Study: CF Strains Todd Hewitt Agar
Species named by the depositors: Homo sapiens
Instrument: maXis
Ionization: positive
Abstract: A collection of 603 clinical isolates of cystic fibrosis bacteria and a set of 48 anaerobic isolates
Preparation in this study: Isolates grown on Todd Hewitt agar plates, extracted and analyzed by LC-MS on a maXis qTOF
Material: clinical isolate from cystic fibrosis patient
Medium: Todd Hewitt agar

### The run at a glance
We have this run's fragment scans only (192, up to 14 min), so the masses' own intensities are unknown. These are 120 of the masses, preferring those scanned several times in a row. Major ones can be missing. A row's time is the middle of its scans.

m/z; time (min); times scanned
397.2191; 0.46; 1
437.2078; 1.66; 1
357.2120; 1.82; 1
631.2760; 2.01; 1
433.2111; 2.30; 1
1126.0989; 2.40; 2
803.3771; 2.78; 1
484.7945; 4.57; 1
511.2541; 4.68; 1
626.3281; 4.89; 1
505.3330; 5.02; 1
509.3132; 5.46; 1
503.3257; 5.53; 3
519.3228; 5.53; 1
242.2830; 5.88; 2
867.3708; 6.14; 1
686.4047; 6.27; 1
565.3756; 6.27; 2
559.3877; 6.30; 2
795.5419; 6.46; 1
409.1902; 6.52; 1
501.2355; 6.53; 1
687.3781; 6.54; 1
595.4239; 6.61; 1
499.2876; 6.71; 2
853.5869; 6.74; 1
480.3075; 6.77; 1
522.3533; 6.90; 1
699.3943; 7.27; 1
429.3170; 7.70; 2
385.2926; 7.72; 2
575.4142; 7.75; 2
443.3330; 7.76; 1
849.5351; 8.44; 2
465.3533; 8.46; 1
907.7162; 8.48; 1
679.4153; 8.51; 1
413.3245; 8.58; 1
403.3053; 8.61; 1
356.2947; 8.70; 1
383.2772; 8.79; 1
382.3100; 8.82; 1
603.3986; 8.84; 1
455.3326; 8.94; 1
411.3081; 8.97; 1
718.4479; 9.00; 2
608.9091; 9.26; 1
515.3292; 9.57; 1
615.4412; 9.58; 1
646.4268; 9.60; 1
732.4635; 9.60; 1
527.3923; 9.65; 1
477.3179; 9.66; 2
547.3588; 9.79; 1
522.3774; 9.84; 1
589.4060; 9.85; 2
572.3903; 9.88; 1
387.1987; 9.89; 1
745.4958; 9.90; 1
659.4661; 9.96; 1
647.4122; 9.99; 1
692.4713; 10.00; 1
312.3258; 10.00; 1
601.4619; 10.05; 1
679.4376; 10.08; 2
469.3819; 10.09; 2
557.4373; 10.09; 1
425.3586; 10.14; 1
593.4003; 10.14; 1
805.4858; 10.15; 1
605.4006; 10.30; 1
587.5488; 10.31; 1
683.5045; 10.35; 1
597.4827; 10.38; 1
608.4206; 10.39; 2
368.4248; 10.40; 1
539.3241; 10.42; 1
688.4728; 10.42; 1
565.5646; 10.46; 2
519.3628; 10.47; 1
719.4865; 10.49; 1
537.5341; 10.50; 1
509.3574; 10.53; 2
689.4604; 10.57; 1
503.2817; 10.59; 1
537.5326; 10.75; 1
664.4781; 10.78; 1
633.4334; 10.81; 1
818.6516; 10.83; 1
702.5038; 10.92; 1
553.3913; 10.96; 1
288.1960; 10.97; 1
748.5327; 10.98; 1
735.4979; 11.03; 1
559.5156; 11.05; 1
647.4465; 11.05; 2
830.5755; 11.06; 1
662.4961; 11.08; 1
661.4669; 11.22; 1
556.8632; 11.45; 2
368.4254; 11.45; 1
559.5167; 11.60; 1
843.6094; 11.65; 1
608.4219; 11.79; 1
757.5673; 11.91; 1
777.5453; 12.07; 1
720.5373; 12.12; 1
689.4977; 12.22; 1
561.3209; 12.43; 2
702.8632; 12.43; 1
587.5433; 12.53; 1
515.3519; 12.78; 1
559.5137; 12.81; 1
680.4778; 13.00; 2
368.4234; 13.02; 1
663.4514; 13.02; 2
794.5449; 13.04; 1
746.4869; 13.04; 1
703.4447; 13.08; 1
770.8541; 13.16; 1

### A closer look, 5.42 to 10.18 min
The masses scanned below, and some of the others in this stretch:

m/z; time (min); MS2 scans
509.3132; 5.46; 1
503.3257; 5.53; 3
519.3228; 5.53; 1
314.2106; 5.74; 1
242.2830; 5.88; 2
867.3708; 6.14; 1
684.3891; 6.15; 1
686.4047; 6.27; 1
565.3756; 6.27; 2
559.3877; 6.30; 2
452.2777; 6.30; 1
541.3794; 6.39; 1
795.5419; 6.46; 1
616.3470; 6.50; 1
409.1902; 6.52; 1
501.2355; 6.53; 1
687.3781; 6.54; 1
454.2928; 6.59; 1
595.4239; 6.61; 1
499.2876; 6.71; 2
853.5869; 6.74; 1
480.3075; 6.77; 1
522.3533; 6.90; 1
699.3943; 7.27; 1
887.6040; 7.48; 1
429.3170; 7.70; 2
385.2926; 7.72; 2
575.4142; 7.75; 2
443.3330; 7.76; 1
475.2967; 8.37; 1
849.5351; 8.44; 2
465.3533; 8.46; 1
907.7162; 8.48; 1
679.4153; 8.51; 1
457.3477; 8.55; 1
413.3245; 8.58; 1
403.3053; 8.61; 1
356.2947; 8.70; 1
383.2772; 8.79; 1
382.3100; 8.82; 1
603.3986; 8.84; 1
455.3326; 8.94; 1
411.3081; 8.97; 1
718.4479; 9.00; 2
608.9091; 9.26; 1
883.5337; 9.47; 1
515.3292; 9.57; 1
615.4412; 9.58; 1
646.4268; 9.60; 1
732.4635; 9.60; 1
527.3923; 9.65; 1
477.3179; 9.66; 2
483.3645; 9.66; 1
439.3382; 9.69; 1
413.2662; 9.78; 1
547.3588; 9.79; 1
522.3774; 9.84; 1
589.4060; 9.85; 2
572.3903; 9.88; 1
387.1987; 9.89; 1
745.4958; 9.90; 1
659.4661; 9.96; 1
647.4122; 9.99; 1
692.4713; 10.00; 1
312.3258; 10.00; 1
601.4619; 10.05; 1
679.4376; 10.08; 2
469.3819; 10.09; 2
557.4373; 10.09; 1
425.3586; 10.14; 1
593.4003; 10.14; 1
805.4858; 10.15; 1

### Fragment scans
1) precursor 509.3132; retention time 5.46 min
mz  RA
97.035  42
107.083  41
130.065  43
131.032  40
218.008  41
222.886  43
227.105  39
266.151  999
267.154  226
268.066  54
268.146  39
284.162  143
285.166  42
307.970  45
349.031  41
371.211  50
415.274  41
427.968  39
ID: Tentative composition C32H42N2NaO2+. This scan alone may not settle the call.
Annotated peaks:
m/z 130.065 C9H8N+

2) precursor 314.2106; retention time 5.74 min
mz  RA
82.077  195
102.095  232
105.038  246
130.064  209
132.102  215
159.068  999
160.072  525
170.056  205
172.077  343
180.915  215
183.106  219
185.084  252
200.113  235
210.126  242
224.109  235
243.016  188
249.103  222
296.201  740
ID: C20H28NO2+; most likely C20H27NO2 as [M+H]+. No structure assigned. Some main peaks are unassigned, so the spectrum may be mixed.

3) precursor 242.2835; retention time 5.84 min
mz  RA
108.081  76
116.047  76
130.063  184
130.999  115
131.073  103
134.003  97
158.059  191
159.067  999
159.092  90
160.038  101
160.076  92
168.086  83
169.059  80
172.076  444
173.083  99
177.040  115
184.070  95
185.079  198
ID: Tentative composition C16H36N+. This scan alone may not settle the call. Some main peaks are unassigned, so the spectrum may be mixed.

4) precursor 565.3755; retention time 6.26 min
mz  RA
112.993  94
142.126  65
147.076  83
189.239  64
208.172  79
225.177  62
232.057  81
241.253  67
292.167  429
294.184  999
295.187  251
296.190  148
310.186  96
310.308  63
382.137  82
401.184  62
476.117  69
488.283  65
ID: Tentative composition C36H50N2NaO2+. Another ion of the same compound would help confirm this.
Annotated peaks:
m/z 147.076 C8H12NaO+
m/z 241.253 C16H33O+
m/z 310.308 C20H40NO+

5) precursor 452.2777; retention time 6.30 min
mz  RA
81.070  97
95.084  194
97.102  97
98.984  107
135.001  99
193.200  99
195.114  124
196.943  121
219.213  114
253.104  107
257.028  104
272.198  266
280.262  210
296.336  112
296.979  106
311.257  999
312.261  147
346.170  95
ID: Level 3: LPE 16:1 | C21H42NO7P | [M+H]+. Double-bond position and branching are not determined.
Annotated peaks:
m/z 81.070 C6H9+
m/z 97.102 C7H13+
m/z 98.984 H4O4P+
m/z 195.114 C8H20O3P+
m/z 272.198 C18H26NO+
m/z 280.262 C18H34NO+
m/z 311.257 C19H35O3+

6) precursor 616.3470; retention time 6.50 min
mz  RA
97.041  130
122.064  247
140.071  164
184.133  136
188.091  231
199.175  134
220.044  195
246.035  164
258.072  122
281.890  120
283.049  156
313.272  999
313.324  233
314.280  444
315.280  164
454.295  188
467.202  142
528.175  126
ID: Tentative composition C27H55NO12P+.
Annotated peaks:
m/z 140.071 C7H10NO2+
m/z 184.133 C10H18NO2+
m/z 188.091 C8H14NO4+
m/z 220.044 C7H10NO7+
m/z 258.072 C7H17NO7P+
m/z 283.049 C16H12O3P+
m/z 313.272 C19H37O3+
m/z 454.295 C21H45NO7P+
Chance of each structure for C27H54NO12P [M+H]+:
CCCCCCCCCCCCCCCC(=O)OC(CO)COP(=O)(O)OCCNCC1(O)OCC(O)C(O)C1O (0.07)
CCCCCCCCCCCCCCCC(=O)OCC(O)COP(=O)(O)OCCNCC1(O)OCC(O)C(O)C1O (0.04)
something else (0.89)

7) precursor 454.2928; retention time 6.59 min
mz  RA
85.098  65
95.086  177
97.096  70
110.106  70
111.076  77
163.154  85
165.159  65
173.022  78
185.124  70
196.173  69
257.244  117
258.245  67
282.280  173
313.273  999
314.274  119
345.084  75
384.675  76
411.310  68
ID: [M+H]+ of LPE 16:0, C21H44NO7P (rule-based lipid annotation). The spectrum gives chain length, not branching or attachment site.
Annotated peaks:
m/z 95.086 C7H11+
m/z 282.280 C18H36NO+
m/z 313.273 C19H37O3+

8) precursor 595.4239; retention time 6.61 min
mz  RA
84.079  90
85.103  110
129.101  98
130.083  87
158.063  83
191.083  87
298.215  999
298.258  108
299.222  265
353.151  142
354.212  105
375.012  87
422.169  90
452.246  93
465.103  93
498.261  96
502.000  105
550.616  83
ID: Tentative composition C40H55N2O2+. This scan alone may not settle the call.
Annotated peaks:
m/z 129.101 C6H13N2O+
m/z 191.083 C15H11+
m/z 298.215 C20H28NO+
m/z 353.151 C25H21O2+

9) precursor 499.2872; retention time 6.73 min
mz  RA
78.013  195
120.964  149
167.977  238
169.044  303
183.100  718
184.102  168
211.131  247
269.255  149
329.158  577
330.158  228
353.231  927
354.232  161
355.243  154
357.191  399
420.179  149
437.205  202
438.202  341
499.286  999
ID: Tentative composition C24H44NaO9+. This scan alone may not settle the call.

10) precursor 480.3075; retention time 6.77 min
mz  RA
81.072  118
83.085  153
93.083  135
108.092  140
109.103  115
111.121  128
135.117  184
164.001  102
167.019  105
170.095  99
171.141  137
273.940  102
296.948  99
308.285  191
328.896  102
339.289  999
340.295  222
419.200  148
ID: Level 3: LPE 18:1 | C23H46NO7P | [M+H]+.
Annotated peaks:
m/z 83.085 C6H11+
m/z 135.117 C10H15+
m/z 339.289 C21H39O3+

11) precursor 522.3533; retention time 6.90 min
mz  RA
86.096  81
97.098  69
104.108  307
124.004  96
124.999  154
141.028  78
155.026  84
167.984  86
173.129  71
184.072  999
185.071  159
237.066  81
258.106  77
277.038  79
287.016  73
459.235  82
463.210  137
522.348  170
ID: Level 3: LPC 18:1 | C26H52NO7P | [M+H]+.
Annotated peaks:
m/z 86.096 C5H12N+
m/z 104.108 C5H14NO+
m/z 124.999 C2H6O4P+
m/z 184.072 C5H15NO4P+
m/z 237.066 C12H14O3P+
m/z 522.348 C26H53NO7P+ (precursor)

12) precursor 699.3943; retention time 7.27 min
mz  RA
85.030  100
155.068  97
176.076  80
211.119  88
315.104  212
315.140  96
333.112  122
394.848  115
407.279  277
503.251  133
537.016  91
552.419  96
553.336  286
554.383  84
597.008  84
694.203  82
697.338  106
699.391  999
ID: C34H60NaO13+; most likely C34H60O13 as [M+Na]+. No structure assigned. This scan alone may not settle the call.
Annotated peaks:
m/z 155.068 C6H12NaO3+
m/z 211.119 C8H19O6+
m/z 503.251 C24H39O11+
m/z 699.391 C34H60NaO13+ (precursor)
Chance of each structure for C34H60O13 [M+Na]+:
CCCCCCCC=CC(CC(=O)O)OC(=O)CC(CCCCCCC)OC1OC(C)C(O)C(O)C1OC1OC(C)C(O)C(O)C1O (in silico) (0.10)
something else (0.90)

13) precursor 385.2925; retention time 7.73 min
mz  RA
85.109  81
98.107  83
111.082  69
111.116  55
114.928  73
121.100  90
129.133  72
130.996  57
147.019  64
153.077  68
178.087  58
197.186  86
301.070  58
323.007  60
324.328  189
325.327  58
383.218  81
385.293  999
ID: Small ions: 111.116 C8H15+. No formula scored well. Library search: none.

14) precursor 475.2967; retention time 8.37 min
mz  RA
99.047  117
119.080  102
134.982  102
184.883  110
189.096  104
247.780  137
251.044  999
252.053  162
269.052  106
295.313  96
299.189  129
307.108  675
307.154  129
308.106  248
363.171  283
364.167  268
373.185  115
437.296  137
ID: Tentative composition C28H44O4P+. Class: Organic phosphoric acids and derivatives.
Annotated peaks:
m/z 134.982 C3H4O4P+
m/z 251.044 C12H12O4P+
m/z 307.108 C16H20O4P+
m/z 363.171 C20H28O4P+
Chance of each structure for C28H43O4P [M+H]+:
CC(C)(C)CC(C)(C)c1ccc(OP(=O)(O)Oc2ccc(C(C)(C)CC(C)(C)C)cc2)cc1 (0.29)
bis(2,4-ditert-butylphenyl) hydrogen phosphate, CC(C)(C)c1ccc(OP(=O)(O)Oc2ccc(C(C)(C)C)cc2C(C)(C)C)c(C(C)(C)C)c1 (0.14)
bis(4-tert-butylphenyl) 2-ethylhexyl phosphate, CCCCC(CC)COP(=O)(Oc1ccc(C(C)(C)C)cc1)Oc1ccc(C(C)(C)C)cc1 (0.08)
bis(4-octylphenyl) hydrogen phosphate, CCCCCCCCc1ccc(OP(=O)(O)Oc2ccc(CCCCCCCC)cc2)cc1 (0.08)
something else (0.41)

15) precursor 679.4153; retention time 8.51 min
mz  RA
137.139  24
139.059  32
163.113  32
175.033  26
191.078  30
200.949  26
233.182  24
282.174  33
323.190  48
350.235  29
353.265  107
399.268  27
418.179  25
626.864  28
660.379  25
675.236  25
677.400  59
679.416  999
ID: Tentative composition C39H60NaO8+. Another ion of the same compound would help confirm this.

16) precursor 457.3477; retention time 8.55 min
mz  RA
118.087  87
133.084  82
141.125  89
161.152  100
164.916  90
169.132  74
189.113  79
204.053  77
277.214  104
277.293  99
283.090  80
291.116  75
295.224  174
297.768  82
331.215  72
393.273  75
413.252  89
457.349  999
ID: Small ions: 161.152 C9H21O2+, 118.087 C5H12NO2+. No formula scored well. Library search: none.

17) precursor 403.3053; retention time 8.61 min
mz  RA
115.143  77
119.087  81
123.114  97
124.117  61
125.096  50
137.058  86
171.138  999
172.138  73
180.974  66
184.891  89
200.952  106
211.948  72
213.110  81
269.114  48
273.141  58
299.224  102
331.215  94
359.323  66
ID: Tentatively Triethylene glycol bis(2-ethylhexanoate), CCCCC(CC)C(=O)OCCOCCOCCOC(=O)C(CC)CCCC (C22H42O6, [M+H]+).
Annotated peaks:
m/z 125.096 C8H13O+
m/z 171.138 C10H19O2+
m/z 213.110 C11H17O4+
Chance of each structure for C22H42O6 [M+H]+:
Triethylene glycol bis(2-ethylhexanoate), CCCCC(CC)C(=O)OCCOCCOCCOC(=O)C(CC)CCCC (0.56)
2-[2-[2-(2-ethylhexanoyloxy)ethoxy]ethoxy]ethyl octanoate, CCCCCCCC(=O)OCCOCCOCCOC(=O)C(CC)CCCC (0.09)
2-[2-(2-octanoyloxyethoxy)ethoxy]ethyl octanoate, CCCCCCCC(=O)OCCOCCOCCOC(=O)CCCCCCC (0.05)
something else (0.30)

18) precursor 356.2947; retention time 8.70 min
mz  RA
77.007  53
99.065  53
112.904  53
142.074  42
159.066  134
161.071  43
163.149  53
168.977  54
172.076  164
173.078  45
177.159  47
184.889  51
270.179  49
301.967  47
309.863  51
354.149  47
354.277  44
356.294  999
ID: Ion formula C24H38NO+; adduct and structure open.

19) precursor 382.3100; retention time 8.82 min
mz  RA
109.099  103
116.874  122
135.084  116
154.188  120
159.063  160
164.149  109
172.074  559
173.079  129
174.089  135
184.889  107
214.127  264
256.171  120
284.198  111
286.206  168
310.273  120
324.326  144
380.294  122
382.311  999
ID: Tentative composition C26H40NO+. Some main peaks are unassigned, so the spectrum may be mixed.

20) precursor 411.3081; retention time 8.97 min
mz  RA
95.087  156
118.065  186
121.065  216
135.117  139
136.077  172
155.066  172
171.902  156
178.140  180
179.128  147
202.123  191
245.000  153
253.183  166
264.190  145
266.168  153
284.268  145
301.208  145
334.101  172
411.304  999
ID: Tentative composition C22H44NaO5+. Another ion of the same compound would help confirm this. Some main peaks are unassigned, so the spectrum may be mixed.

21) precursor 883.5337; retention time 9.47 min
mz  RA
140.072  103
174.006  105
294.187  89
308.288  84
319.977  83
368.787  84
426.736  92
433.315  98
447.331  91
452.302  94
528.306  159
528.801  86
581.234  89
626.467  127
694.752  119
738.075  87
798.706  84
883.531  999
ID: Tentatively the lipid PI 36:3 (C45H81O13P, [M+Na]+). Another ion of the same compound would help confirm this.
Annotated peaks:
m/z 433.315 C23H45O7+
m/z 447.331 C24H47O7+
m/z 883.531 C45H81NaO13P+ (precursor)

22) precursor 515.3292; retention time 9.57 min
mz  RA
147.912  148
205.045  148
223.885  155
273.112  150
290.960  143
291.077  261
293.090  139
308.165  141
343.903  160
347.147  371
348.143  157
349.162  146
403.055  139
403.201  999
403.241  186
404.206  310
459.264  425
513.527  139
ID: Tentative composition C31H48O4P+. Some main peaks are unassigned, so the spectrum may be mixed.

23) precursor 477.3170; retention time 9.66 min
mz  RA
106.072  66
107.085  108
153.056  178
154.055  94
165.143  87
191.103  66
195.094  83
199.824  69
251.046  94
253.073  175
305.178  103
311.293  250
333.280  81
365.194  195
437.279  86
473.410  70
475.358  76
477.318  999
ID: Small ions: 107.085 C8H11+. No formula scored well. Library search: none.

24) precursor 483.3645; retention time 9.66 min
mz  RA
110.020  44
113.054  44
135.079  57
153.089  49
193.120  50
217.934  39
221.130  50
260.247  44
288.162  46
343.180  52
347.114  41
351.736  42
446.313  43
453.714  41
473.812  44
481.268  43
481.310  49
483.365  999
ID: Tentative composition C26H52NaO6+. Another ion of the same compound would help confirm this.

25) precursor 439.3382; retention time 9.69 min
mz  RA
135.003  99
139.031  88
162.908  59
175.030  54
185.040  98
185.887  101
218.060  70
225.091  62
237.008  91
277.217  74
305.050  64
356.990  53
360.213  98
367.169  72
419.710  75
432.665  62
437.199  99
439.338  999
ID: Tentative composition C24H48NaO5+. Another ion of the same compound would help confirm this.

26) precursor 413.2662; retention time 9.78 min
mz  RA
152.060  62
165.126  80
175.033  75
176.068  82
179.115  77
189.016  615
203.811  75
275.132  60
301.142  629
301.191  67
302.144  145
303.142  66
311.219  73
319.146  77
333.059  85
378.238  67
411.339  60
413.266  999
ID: [M+Na]+ of C24H38O4; a weak lead is Dioctyl Phthalate, CCCCCCCCOC(=O)c1ccccc1C(=O)OCCCCCCCC or something close to it.
Annotated peaks:
m/z 189.016 C8H6NaO4+
m/z 301.142 C16H22NaO4+
m/z 413.266 C24H38NaO4+ (precursor)
Chance of each structure for C24H38O4 [M+Na]+:
Dioctyl Phthalate, CCCCCCCCOC(=O)c1ccccc1C(=O)OCCCCCCCC (0.34)
Diisooctyl phthalate, CC(C)CCCCCOC(=O)c1ccccc1C(=O)OCCCCCC(C)C (0.12)
2-O-(2-ethylhexyl) 1-O-octyl benzene-1,2-dicarboxylate, CCCCCCCCOC(=O)c1ccccc1C(=O)OCC(CC)CCCC (0.05)
CCCCCCC(C)OC(=O)c1ccccc1C(=O)OC(C)CCCCCC (0.04)
something else (0.45)

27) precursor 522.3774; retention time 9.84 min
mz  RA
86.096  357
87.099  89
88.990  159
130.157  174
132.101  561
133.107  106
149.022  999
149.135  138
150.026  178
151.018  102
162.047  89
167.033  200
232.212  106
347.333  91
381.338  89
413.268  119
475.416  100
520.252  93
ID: Tentative composition C30H52NO6+.
Annotated peaks:
m/z 86.096 C5H12N+
m/z 132.101 C6H14NO2+
m/z 149.022 C8H5O3+
m/z 167.033 C8H7O4+

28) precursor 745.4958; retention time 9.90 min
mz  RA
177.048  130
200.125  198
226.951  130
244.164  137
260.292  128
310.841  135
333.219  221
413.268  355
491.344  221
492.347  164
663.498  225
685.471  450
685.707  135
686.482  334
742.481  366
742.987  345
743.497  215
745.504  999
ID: Precursor loses C2H4O2 to 685.471. No formula scored well. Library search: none.

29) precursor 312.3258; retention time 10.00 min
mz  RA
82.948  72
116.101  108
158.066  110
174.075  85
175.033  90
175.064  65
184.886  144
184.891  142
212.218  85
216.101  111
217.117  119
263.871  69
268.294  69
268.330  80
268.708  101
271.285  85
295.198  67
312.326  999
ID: Tentative composition C20H42NO+. This scan alone may not settle the call.

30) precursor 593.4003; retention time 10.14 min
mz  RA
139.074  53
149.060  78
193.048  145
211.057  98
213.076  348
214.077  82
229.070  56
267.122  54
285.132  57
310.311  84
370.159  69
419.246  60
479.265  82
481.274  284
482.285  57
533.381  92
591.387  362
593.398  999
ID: Tentative composition C32H58NaO8+. This scan alone may not settle the call.
Annotated peaks:
m/z 139.074 C8H11O2+
m/z 149.060 C9H9O2+
m/z 211.057 C8H12NaO5+
m/z 213.076 C10H13O5+
m/z 229.070 C10H13O6+
m/z 267.122 C14H19O5+
m/z 285.132 C14H21O6+
m/z 481.274 C24H42NaO8+
m/z 593.398 C32H58NaO8+ (precursor)
Chance of each structure for C32H58O8 [M+Na]+:
tris(2-ethylhexyl) 2-acetyloxypropane-1,2,3-tricarboxylate, CCCCC(CC)COC(=O)CC(CC(=O)OCC(CC)CCCC)(OC(C)=O)C(=O)OCC(CC)CCCC (0.28)
Cryptocaryol B, CCCCCCCCCCCCCCCC(CC(O)CC(O)CC(O)CC(O)CC1CC=CC(=O)O1)OC(C)=O (0.03)
something else (0.69)

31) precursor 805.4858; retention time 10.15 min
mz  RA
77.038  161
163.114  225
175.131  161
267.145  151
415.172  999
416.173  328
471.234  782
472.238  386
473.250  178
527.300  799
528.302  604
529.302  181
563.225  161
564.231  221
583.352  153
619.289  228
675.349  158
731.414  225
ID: Small ions: 77.038 C6H5+. No formula scored well. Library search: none.

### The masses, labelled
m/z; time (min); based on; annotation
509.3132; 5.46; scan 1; tentatively C32H42N2NaO2+
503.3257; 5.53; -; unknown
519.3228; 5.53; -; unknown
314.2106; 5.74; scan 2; probably C20H27NO2 [M+H]+ (the spectrum may be mixed)
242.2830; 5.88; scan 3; tentatively C16H36N+ (the spectrum may be mixed)
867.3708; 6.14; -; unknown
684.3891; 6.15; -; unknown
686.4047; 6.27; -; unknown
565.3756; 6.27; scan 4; tentatively C36H50N2NaO2+
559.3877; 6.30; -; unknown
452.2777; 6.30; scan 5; LPE 16:1, C21H42NO7P [M+H]+
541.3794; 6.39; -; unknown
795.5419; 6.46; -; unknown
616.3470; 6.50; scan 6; tentatively C27H55NO12P+
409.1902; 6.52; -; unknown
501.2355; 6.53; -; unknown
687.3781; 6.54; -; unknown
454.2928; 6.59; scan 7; LPE 16:0, C21H44NO7P [M+H]+
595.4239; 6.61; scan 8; tentatively C40H55N2O2+
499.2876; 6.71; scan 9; tentatively C24H44NaO9+
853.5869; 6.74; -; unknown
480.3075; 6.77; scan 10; LPE 18:1, C23H46NO7P [M+H]+
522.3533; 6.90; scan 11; LPC 18:1, C26H52NO7P [M+H]+
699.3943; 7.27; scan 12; probably C34H60O13 [M+Na]+
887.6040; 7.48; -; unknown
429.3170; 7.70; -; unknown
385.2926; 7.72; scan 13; unknown
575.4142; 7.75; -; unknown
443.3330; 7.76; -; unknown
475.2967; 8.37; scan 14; tentatively C28H44O4P+
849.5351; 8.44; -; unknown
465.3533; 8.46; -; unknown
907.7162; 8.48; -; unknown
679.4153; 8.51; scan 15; tentatively C39H60NaO8+
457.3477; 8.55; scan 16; unknown
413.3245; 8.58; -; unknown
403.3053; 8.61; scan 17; tentatively Triethylene glycol bis(2-ethylhexanoate), C22H42O6 [M+H]+, usually a lab contaminant
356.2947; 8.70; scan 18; probably C24H38NO+
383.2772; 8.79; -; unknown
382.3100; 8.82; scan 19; tentatively C26H40NO+ (the spectrum may be mixed)
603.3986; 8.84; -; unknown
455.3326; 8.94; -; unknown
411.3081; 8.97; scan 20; tentatively C22H44NaO5+ (the spectrum may be mixed)
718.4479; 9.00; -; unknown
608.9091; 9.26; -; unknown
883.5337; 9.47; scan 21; tentatively PI 36:3, C45H81O13P [M+Na]+
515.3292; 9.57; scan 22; tentatively C31H48O4P+ (the spectrum may be mixed)
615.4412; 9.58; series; probably an ethoxylated polymer, in a series 44.026 Da apart in neutral mass
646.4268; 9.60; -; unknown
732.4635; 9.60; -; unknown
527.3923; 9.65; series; probably an ethoxylated polymer, in a series 44.026 Da apart in neutral mass
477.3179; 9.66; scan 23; unknown
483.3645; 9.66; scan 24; tentatively C26H52NaO6+, in a PEG-type series, so probably a contaminant
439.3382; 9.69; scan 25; tentatively C24H48NaO5+, in a PEG-type series, so probably a contaminant
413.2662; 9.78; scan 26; tentatively Dioctyl Phthalate or an isomer, C24H38O4 [M+Na]+, usually a lab contaminant
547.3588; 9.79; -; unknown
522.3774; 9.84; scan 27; tentatively C30H52NO6+
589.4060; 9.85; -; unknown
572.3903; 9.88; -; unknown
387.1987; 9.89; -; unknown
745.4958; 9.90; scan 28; unknown
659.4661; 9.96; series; probably an ethoxylated polymer, in a series 44.026 Da apart in neutral mass
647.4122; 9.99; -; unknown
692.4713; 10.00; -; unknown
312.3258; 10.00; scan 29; tentatively C20H42NO+
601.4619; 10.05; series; probably an ethoxylated polymer, in a series 44.026 Da apart in neutral mass
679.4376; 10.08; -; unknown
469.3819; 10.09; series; probably an ethoxylated polymer, in a series 44.026 Da apart in neutral mass
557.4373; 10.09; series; probably an ethoxylated polymer, in a series 44.026 Da apart in neutral mass
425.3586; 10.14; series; probably an ethoxylated polymer, in a series 44.026 Da apart in neutral mass
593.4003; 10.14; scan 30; tentatively C32H58NaO8+
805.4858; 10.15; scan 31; unknown